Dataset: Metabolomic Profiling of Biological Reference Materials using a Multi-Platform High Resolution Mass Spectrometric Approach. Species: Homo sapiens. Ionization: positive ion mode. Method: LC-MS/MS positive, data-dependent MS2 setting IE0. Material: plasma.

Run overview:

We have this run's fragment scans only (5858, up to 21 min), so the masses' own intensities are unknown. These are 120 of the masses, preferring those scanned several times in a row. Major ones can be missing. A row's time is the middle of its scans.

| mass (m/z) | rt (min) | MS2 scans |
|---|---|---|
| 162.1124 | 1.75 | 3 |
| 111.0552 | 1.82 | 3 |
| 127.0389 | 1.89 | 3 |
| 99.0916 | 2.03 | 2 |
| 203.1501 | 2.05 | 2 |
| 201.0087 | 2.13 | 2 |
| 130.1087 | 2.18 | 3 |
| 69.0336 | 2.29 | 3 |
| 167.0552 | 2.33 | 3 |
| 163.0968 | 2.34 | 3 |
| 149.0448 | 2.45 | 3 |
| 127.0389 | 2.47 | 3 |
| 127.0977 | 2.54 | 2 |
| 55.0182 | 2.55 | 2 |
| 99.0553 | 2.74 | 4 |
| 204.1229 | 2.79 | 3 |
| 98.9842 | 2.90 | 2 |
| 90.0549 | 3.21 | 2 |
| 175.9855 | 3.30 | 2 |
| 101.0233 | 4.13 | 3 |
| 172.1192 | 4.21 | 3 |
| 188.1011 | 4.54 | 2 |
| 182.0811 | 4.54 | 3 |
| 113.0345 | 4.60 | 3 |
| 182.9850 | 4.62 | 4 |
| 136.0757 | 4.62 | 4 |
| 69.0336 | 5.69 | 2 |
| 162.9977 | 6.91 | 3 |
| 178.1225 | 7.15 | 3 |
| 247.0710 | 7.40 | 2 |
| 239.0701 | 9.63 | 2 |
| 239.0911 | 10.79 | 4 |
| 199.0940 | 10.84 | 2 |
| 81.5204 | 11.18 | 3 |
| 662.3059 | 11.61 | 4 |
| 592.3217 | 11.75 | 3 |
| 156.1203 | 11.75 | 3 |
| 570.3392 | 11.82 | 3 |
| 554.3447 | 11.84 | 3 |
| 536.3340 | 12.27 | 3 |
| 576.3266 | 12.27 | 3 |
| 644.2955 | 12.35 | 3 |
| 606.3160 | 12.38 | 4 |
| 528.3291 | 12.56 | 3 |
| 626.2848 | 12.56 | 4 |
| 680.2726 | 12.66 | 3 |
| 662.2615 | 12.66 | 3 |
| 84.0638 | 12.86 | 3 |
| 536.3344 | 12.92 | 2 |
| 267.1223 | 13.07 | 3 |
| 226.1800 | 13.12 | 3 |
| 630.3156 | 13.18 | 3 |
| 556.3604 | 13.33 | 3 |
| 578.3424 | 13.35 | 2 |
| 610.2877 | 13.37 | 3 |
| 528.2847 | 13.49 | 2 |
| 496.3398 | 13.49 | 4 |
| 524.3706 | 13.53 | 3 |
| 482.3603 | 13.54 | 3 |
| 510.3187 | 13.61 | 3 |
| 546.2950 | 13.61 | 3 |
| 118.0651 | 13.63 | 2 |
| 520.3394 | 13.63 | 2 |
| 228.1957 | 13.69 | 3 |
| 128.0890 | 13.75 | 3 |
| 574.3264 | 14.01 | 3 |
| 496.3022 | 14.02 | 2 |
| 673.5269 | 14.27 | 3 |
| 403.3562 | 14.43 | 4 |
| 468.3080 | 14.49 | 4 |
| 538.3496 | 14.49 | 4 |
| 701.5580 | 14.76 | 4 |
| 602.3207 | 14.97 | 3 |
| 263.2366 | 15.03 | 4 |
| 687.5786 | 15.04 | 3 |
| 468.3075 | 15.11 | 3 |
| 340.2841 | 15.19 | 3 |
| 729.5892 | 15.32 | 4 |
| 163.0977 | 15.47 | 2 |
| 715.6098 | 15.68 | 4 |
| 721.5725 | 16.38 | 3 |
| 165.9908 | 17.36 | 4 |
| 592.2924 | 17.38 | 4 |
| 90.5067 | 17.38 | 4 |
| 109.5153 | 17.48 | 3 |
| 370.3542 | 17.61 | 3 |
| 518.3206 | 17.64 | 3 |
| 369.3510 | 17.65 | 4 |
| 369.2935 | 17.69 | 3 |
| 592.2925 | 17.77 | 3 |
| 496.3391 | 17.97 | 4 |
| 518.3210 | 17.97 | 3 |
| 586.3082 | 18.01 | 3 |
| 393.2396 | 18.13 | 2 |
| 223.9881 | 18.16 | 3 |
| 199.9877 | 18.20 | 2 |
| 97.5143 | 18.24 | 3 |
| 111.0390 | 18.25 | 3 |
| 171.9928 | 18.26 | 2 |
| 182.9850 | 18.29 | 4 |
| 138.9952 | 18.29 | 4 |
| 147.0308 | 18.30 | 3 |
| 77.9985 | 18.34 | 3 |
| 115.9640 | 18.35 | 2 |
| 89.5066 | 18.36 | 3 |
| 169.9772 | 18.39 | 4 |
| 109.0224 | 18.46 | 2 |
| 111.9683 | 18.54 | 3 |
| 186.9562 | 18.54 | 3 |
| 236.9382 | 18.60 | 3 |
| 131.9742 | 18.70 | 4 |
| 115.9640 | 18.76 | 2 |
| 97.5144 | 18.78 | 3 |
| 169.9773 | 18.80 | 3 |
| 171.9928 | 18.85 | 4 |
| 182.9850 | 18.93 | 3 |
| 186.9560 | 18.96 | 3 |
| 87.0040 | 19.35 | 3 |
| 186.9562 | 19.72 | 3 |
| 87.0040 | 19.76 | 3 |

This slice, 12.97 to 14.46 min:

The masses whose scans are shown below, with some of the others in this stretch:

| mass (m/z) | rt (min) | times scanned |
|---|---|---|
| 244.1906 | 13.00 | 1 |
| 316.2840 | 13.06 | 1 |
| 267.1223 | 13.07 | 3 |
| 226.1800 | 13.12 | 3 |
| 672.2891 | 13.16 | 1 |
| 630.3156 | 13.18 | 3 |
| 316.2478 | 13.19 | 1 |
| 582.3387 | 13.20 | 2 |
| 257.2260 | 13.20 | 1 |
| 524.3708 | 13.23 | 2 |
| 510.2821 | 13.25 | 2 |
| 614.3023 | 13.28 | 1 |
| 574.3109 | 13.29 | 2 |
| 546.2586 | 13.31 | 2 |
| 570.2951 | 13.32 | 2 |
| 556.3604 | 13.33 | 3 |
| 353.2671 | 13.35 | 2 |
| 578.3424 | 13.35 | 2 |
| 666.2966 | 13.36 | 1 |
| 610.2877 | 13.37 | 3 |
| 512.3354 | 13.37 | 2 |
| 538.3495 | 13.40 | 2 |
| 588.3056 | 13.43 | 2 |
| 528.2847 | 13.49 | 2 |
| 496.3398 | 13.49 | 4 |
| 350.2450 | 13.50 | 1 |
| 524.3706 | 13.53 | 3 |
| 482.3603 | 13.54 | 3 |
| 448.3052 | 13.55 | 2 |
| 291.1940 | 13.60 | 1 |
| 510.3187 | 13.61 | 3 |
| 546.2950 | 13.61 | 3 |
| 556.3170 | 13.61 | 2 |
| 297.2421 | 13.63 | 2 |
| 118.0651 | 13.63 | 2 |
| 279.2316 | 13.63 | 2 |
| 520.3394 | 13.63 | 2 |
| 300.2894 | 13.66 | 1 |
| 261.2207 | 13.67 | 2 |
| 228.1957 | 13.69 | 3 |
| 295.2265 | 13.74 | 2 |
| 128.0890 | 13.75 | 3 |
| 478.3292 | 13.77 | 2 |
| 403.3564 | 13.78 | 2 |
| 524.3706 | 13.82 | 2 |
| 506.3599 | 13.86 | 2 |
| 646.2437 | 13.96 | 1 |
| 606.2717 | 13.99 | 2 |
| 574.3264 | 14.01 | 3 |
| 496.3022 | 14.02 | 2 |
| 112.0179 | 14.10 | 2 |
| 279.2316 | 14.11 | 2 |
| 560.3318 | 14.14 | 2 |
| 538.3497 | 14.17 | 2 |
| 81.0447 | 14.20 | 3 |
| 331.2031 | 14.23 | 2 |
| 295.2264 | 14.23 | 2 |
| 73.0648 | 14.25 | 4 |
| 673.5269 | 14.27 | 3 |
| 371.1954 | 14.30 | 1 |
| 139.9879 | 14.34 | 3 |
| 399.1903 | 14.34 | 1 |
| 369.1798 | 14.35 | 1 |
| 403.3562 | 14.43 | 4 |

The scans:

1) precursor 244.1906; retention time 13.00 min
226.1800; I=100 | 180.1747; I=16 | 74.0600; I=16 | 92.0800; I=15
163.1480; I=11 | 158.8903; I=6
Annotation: C13H26NO3+; most likely C13H25NO3 as [M+H]+. No structure assigned. (p = 0.96).
Fragment ions:
  74.0600 C3H8NO+
  163.1480 C12H19+
  180.1747 C12H22N+ loss of CH2O2 + H2O
  226.1800 C13H24NO2+ loss of H2O

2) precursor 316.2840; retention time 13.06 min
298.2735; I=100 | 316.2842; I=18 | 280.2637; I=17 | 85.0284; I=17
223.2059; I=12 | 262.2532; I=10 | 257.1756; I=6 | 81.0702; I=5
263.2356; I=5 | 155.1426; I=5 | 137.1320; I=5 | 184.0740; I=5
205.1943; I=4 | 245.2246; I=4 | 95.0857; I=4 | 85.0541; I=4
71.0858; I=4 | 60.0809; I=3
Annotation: C18H38NO3+; most likely C18H37NO3 as [M+H]+. No structure assigned. (p = 0.71).
Fragment ions:
  81.0702 C6H9+
  85.0284 C4H5O2+
  137.1320 C10H17+
  155.1426 C10H19O+
  205.1943 C15H25+
  223.2059 C15H27O+
  262.2532 C18H32N+ loss of 3 H2O
  280.2637 C18H34NO+ loss of 2 H2O
  298.2735 C18H36NO2+ loss of H2O
  316.2842 C18H38NO3+ (precursor)

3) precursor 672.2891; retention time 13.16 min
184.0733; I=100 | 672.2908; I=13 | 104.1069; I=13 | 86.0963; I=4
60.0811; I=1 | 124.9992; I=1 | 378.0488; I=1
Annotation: By mass alone: 104.1069 C5H14NO+. Tentative formulas, best first: C35H43N3NaO9+, score 0.26.

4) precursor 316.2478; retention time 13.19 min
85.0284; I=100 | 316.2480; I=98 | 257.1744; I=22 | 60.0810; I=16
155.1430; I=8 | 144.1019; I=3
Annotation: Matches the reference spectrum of CAR 10:0: C17H33NO4, ion [M+H]+. Class: acylcarnitine.
Fragment ions:
  60.0810 C3H10N+
  85.0284 C4H5O2+
  144.1019 C7H14NO2+
  155.1430 C10H19O+
  257.1744 C14H25O4+ loss of C3H9N
  316.2480 C17H34NO4+ (precursor)

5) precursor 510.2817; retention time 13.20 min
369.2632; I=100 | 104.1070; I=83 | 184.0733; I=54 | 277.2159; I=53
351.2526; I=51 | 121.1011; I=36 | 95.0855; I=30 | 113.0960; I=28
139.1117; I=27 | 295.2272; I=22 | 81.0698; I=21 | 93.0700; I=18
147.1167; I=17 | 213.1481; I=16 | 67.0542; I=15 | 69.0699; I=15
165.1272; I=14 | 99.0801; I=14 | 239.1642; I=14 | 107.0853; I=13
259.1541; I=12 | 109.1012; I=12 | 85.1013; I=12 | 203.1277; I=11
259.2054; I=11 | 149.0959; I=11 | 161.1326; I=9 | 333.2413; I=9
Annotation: The ion is C23H45NO9P+. (p = 0.96). Likely class: Glycerophospholipids. Another ion of the same compound would help confirm this.
Fragment ions:
  67.0542 C5H7+
  69.0699 C5H9+
  81.0698 C6H9+
  85.1013 C6H13+
  93.0700 C7H9+
  95.0855 C7H11+
  99.0801 C6H11O+
  104.1070 C5H14NO+
  107.0853 C8H11+
  109.1012 C8H13+
  113.0960 C7H13O+
  121.1011 C9H13+
  139.1117 C9H15O+
  147.1167 C11H15+
  149.0959 C10H13O+
  161.1326 C12H17+
  165.1272 C11H17O+
  184.0733 C5H15NO4P+
  203.1277 C10H19O4+
  213.1481 C12H21O3+
  239.1642 C14H23O3+
  259.1541 C13H23O5+
  259.2054 C18H27O+
  277.2159 C18H29O2+
  295.2272 C18H31O3+
  333.2413 C21H33O3+
  351.2526 C21H35O4+
  369.2632 C21H37O5+

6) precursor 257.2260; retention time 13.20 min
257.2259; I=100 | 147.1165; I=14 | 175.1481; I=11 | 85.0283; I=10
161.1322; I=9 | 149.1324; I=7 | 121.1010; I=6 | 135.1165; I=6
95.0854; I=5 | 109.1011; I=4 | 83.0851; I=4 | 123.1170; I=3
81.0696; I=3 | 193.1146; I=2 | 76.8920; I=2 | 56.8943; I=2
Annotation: The ion is C19H29+. (p = 1.00).
Structure candidates, most likely first:
  Androstane-3,17-diol, CC12CCC3C(CCC4CC(O)CCC43C)C1CCC2O as [M+H-2H2O]+ (0.14)
  CC12CCCC1C1CC=C3CC(O)CCC3(C)C1CC2 as [M+H-H2O]+ (0.09)
  CC12CCCC=C1CCC1C2CCC2(C)C(O)CCC12 as [M+H-H2O]+ (0.09)
  something else (0.68)
Fragment ions:
  81.0696 C6H9+
  83.0851 C6H11+
  95.0854 C7H11+
  109.1011 C8H13+
  121.1010 C9H13+
  123.1170 C9H15+
  135.1165 C10H15+
  147.1165 C11H15+
  149.1324 C11H17+
  161.1322 C12H17+ loss of C7H12
  175.1481 C13H19+ loss of C6H10
  257.2259 C19H29+ (precursor)

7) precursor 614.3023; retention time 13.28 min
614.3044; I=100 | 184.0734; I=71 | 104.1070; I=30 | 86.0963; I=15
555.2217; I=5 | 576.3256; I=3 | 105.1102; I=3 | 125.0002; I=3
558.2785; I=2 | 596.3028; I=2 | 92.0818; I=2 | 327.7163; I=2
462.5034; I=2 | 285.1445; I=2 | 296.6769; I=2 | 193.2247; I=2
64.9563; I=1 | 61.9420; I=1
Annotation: By mass alone: 104.1070 C5H14NO+, 86.0963 C5H12N+.

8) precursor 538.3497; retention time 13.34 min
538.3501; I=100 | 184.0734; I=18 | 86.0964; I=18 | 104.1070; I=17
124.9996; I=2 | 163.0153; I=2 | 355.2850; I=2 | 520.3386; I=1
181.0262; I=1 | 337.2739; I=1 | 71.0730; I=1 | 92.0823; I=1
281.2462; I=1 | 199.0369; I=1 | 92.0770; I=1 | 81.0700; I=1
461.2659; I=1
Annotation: Probably LPC 18:1;O, C26H52NO8P, as [M+H]+. (p = 0.89).
Fragment ions:
  86.0964 C5H12N+
  104.1070 C5H14NO+
  124.9996 C2H6O4P+
  163.0153 C5H8O4P+
  181.0262 C5H10O5P+
  184.0734 C5H15NO4P+
  337.2739 C21H37O3+
  355.2850 C21H39O4+
  520.3386 C26H51NO7P+ loss of H2O
  538.3501 C26H53NO8P+ (precursor)

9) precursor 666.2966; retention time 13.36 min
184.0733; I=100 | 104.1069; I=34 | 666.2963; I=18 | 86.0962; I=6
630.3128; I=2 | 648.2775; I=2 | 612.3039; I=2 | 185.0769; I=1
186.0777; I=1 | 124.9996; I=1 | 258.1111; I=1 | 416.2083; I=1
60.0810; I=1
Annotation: By mass alone: 104.1069 C5H14NO+, 86.0962 C5H12N+.

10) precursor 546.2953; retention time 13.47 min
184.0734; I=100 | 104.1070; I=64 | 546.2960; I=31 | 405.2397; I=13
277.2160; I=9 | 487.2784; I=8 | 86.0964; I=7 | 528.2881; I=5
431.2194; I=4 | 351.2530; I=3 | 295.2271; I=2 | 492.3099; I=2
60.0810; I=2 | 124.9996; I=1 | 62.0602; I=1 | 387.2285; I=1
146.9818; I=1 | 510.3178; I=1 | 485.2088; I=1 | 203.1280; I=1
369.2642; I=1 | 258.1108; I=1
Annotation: By mass alone: 104.1070 C5H14NO+, 86.0964 C5H12N+.

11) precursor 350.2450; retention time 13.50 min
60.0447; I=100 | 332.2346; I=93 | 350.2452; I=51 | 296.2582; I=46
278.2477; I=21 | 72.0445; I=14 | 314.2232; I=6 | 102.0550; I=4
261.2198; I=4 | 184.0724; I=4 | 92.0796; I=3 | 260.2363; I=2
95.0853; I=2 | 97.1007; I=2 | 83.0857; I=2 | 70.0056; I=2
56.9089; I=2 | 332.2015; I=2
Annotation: Losses from the precursor: H2O to 332.2346. By mass alone: 72.0445 C3H6NO+, 60.0447 C2H6NO+.

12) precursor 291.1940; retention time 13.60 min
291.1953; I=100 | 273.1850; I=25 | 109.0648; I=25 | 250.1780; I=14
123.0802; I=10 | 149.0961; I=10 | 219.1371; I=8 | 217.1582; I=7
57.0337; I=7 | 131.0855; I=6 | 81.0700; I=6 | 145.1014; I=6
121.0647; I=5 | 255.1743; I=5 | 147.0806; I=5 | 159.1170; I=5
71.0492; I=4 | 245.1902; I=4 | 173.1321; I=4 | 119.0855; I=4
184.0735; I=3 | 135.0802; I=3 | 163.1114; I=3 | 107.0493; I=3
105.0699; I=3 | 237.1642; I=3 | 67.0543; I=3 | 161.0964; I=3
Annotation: Ion formula probably C18H27O3+. This scan alone may not settle the call. (p = 0.74).
Fragment ions:
  57.0337 C3H5O+
  67.0543 C5H7+
  71.0492 C4H7O+
  81.0700 C6H9+
  105.0699 C8H9+
  107.0493 C7H7O+
  109.0648 C7H9O+
  119.0855 C9H11+
  121.0647 C8H9O+
  123.0802 C8H11O+
  131.0855 C10H11+
  135.0802 C9H11O+
  145.1014 C11H13+
  147.0806 C10H11O+
  149.0961 C10H13O+
  159.1170 C12H15+
  161.0964 C11H13O+
  163.1114 C11H15O+
  173.1321 C13H17+
  217.1582 C15H21O+ loss of C3H6O2
  219.1371 C14H19O2+ loss of C4H8O
  237.1642 C18H21+ loss of 3 H2O
  245.1902 C17H25O+ loss of CH2O2
  255.1743 C18H23O+ loss of 2 H2O
  273.1850 C18H25O2+ loss of H2O
  291.1953 C18H27O3+ (precursor)

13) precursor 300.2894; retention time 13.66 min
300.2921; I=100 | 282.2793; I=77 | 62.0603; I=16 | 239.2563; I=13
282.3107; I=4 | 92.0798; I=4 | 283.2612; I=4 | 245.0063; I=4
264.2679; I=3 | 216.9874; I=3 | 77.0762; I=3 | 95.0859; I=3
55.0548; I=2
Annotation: Losses from the precursor: H2O to 282.2793. Tentative formulas, best first: C18H38NO2+, score 0.94. The first would be C18H37NO2 as [M+H]+. Assuming C18H38NO2+: assigned product ions: 282.2793 C18H36NO+, 264.2679 C18H34N+, 62.0603 C2H8NO+.

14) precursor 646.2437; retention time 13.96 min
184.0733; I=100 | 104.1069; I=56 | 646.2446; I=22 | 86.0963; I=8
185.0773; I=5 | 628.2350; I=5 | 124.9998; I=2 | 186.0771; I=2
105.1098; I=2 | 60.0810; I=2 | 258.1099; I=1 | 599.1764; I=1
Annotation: By mass alone: 104.1069 C5H14NO+, 86.0963 C5H12N+.

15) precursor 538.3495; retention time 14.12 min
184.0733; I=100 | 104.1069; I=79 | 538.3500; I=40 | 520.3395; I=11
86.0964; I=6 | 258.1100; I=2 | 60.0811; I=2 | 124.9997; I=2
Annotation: Lipid LPC 18:1;O (C26H52NO8P, [M+H]+); chains and positions are not fixed. (p = 0.91).
Fragment ions:
  86.0964 C5H12N+
  104.1069 C5H14NO+
  184.0733 C5H15NO4P+
  520.3395 C26H51NO7P+ loss of H2O
  538.3500 C26H53NO8P+ (precursor)

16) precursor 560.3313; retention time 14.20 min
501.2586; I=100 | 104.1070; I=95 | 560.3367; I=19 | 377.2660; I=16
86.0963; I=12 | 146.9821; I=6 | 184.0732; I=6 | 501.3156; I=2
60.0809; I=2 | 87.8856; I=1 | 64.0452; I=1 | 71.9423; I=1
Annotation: Elutes with scan 15, and the two masses fit one molecule, C26H52NO8P, as [M+H]+ there and [M+Na]+ here. Probably LPC 18:1;O, C26H52NO8P, as [M+Na]+. (p = 0.88).
Fragment ions:
  86.0963 C5H12N+
  104.1070 C5H14NO+
  146.9821 C2H5NaO4P+
  377.2660 C21H38NaO4+
  501.2586 C23H43NaO8P+ loss of C3H9N
  560.3367 C26H52NNaO8P+ (precursor)

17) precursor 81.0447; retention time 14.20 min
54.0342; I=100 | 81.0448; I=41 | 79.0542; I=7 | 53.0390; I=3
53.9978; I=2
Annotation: C4H5N2+; most likely C4H4N2 as [M+H]+. No structure assigned. This scan alone may not settle the call. (p = 0.85).
Structure candidates, most likely first:
  Pyrimidine, c1cncnc1 as [M+H]+ (0.31)
  1H-imidazol-5-ylmethanol, OCc1cnc[nH]1 as [M+H-H2O]+ (0.06)
  Pyrazine, c1cnccn1 as [M+H]+ (0.03)
  something else (0.60)
Fragment ions:
  54.0342 C3H4N+ loss of HCN
  81.0448 C4H5N2+ (precursor)

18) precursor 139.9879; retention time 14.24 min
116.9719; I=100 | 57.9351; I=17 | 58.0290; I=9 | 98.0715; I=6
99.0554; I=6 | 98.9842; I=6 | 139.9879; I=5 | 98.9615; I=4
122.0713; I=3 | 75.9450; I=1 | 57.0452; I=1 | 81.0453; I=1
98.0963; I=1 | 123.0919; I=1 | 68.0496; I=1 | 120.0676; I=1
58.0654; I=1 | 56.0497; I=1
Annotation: Probably not a sample metabolite as such: nickel adduct ion, NiC4H6N2+. (p = 0.60)

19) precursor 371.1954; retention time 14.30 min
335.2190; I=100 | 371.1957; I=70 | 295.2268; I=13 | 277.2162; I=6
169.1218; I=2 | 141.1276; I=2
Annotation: Ion formula probably C18H33ClNaO4+. (p = 0.67).
Structure candidates for C18H33ClO4 [M+Na]+, most likely first:
  CCC(Cl)C1OC(C)(CC(CC)C(O)CC(=O)OC)CC1CC (0.10)
  something else (0.90)
Fragment ions:
  277.2162 C18H29O2+
  295.2268 C18H31O3+
  335.2190 C18H32NaO4+ loss of HCl
  371.1957 C18H33ClNaO4+ (precursor)

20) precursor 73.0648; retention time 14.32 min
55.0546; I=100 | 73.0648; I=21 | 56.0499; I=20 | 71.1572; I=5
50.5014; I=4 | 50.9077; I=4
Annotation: C4H9O+; most likely C4H8O as [M+H]+. No structure assigned. (p = 0.82).
Structure candidates for C4H8O [M+H]+, most likely first:
  2-methylpropanal, CC(C)C=O (0.37)
  Butanone, CCC(C)=O (0.14)
  Butanal, CCCC=O (0.09)
  something else (0.40)
Fragment ions:
  55.0546 C4H7+ loss of H2O
  73.0648 C4H9O+ (precursor)

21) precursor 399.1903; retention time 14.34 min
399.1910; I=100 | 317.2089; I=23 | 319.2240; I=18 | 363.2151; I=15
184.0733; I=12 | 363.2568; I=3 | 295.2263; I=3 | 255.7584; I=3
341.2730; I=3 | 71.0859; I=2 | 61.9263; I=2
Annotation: Losses from the precursor: HCl to 363.2151, HPO3 to 319.2240. By mass alone: 71.0859 C5H11+.

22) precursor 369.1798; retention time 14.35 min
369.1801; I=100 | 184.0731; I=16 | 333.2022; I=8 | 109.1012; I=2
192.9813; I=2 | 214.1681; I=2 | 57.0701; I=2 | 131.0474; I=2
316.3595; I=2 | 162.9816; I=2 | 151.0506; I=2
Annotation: Losses from the precursor: HCl to 333.2022. By mass alone: 109.1012 C8H13+, 57.0701 C4H9+.

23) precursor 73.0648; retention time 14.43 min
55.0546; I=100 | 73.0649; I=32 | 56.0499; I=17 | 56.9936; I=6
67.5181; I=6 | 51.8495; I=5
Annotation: C4H9O+; most likely C4H8O as [M+H]+. No structure assigned. (p = 0.80). Likely class: Organooxygen compounds.
Structure candidates for C4H8O [M+H]+, most likely first:
  2-methylpropanal, CC(C)C=O (0.37)
  Butanone, CCC(C)=O (0.13)
  Butanal, CCCC=O (0.08)
  something else (0.42)
Fragment ions:
  55.0546 C4H7+ loss of H2O
  73.0649 C4H9O+ (precursor)

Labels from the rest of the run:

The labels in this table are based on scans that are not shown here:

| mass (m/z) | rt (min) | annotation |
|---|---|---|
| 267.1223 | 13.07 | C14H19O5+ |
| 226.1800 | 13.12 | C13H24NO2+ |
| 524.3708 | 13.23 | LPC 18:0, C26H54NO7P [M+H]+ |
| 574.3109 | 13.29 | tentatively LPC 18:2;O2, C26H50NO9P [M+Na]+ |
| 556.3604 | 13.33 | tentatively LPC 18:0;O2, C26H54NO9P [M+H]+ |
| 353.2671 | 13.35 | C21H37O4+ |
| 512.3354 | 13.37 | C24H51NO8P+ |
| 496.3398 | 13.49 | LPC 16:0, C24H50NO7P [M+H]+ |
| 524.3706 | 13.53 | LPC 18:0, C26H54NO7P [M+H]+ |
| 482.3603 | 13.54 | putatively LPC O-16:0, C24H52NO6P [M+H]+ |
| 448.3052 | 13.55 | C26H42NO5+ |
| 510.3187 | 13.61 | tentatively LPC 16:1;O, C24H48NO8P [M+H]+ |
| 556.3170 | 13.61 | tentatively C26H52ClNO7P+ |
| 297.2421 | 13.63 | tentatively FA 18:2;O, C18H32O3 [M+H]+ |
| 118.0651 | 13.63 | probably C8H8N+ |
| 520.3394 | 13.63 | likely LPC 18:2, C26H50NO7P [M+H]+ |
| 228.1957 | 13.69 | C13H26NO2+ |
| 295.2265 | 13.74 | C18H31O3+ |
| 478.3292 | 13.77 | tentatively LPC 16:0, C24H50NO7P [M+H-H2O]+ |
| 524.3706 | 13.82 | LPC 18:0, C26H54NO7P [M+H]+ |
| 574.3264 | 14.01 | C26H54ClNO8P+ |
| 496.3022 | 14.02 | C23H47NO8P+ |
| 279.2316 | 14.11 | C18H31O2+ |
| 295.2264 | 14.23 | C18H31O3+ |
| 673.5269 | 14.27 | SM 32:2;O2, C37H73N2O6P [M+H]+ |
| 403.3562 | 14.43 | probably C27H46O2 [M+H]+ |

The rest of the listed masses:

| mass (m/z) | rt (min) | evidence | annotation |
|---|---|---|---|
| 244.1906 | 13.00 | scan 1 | probably C13H25NO3 [M+H]+ |
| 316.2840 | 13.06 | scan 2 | probably C18H37NO3 [M+H]+ |
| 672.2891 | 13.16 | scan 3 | unlabelled |
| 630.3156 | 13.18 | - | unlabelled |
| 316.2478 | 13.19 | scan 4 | putatively CAR 10:0, C17H33NO4 [M+H]+ |
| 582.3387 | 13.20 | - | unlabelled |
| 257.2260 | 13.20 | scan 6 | C19H29+ |
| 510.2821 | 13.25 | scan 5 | probably C23H45NO9P+ |
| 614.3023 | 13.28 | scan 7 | unlabelled |
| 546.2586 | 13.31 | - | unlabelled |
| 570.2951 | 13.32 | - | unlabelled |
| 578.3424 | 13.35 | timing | probably [M+Na]+ of the molecule that gives 556.3604 (tentatively LPC 18:0;O2) |
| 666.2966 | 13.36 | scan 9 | unlabelled |
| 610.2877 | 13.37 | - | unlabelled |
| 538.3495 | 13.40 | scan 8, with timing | likely LPC 18:1;O, C26H52NO8P [M+H]+, though it may just be [M+H-H2O]+ of the molecule that gives 556.3604 (tentatively LPC 18:0;O2) |
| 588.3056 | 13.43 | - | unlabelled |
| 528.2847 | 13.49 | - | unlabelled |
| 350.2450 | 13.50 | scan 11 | unlabelled |
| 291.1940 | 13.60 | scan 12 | tentatively C18H27O3+ |
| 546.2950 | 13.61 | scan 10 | unlabelled |
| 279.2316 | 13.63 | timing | probably [M+H-H2O]+ of the molecule that gives 297.2421 (tentatively FA 18:2;O) |
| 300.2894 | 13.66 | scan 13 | unlabelled |
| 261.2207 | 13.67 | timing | probably [M+H-2H2O]+ of the molecule that gives 297.2421 (tentatively FA 18:2;O) |
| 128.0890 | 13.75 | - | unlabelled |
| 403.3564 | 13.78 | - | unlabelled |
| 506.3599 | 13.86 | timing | probably [M+H-H2O]+ of the molecule that gives 524.3706 (LPC 18:0) |
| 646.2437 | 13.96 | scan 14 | unlabelled |
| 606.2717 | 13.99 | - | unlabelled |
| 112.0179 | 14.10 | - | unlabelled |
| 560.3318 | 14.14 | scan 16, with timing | probably [M+Na]+ of the molecule that gives 538.3497 (LPC 18:1;O) |
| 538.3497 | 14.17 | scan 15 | LPC 18:1;O, C26H52NO8P [M+H]+ |
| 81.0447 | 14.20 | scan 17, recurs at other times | probably C4H4N2 [M+H]+ (perhaps background, or a peak's tail) |
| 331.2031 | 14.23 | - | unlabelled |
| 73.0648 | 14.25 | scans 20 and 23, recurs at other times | probably C4H8O [M+H]+ (perhaps background, or a peak's tail) |
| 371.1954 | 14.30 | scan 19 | tentatively C18H33ClNaO4+ |
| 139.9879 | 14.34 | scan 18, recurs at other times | probably a nickel adduct ion (perhaps background, or a peak's tail) |
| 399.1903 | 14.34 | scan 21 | unlabelled |
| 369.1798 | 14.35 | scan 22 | unlabelled |

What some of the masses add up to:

- At 13.33 min, 2 masses probably come from one molecule, tentatively LPC 18:0;O2 (C26H54NO9P): 556.3604 [M+H]+ and 578.3424 [M+Na]+.
- At 13.63 min, 3 masses probably come from one molecule, tentatively FA 18:2;O (C18H32O3): 297.2421 [M+H]+, 279.2316 [M+H-H2O]+ and 261.2207 [M+H-2H2O]+.
- At 13.82 min, 2 masses probably come from one molecule, LPC 18:0 (C26H54NO7P): 524.3706 [M+H]+ and 506.3599 [M+H-H2O]+.
- At 14.17 min, 2 masses probably come from one molecule, LPC 18:1;O (C26H52NO8P): 538.3497 [M+H]+ and 560.3318 [M+Na]+.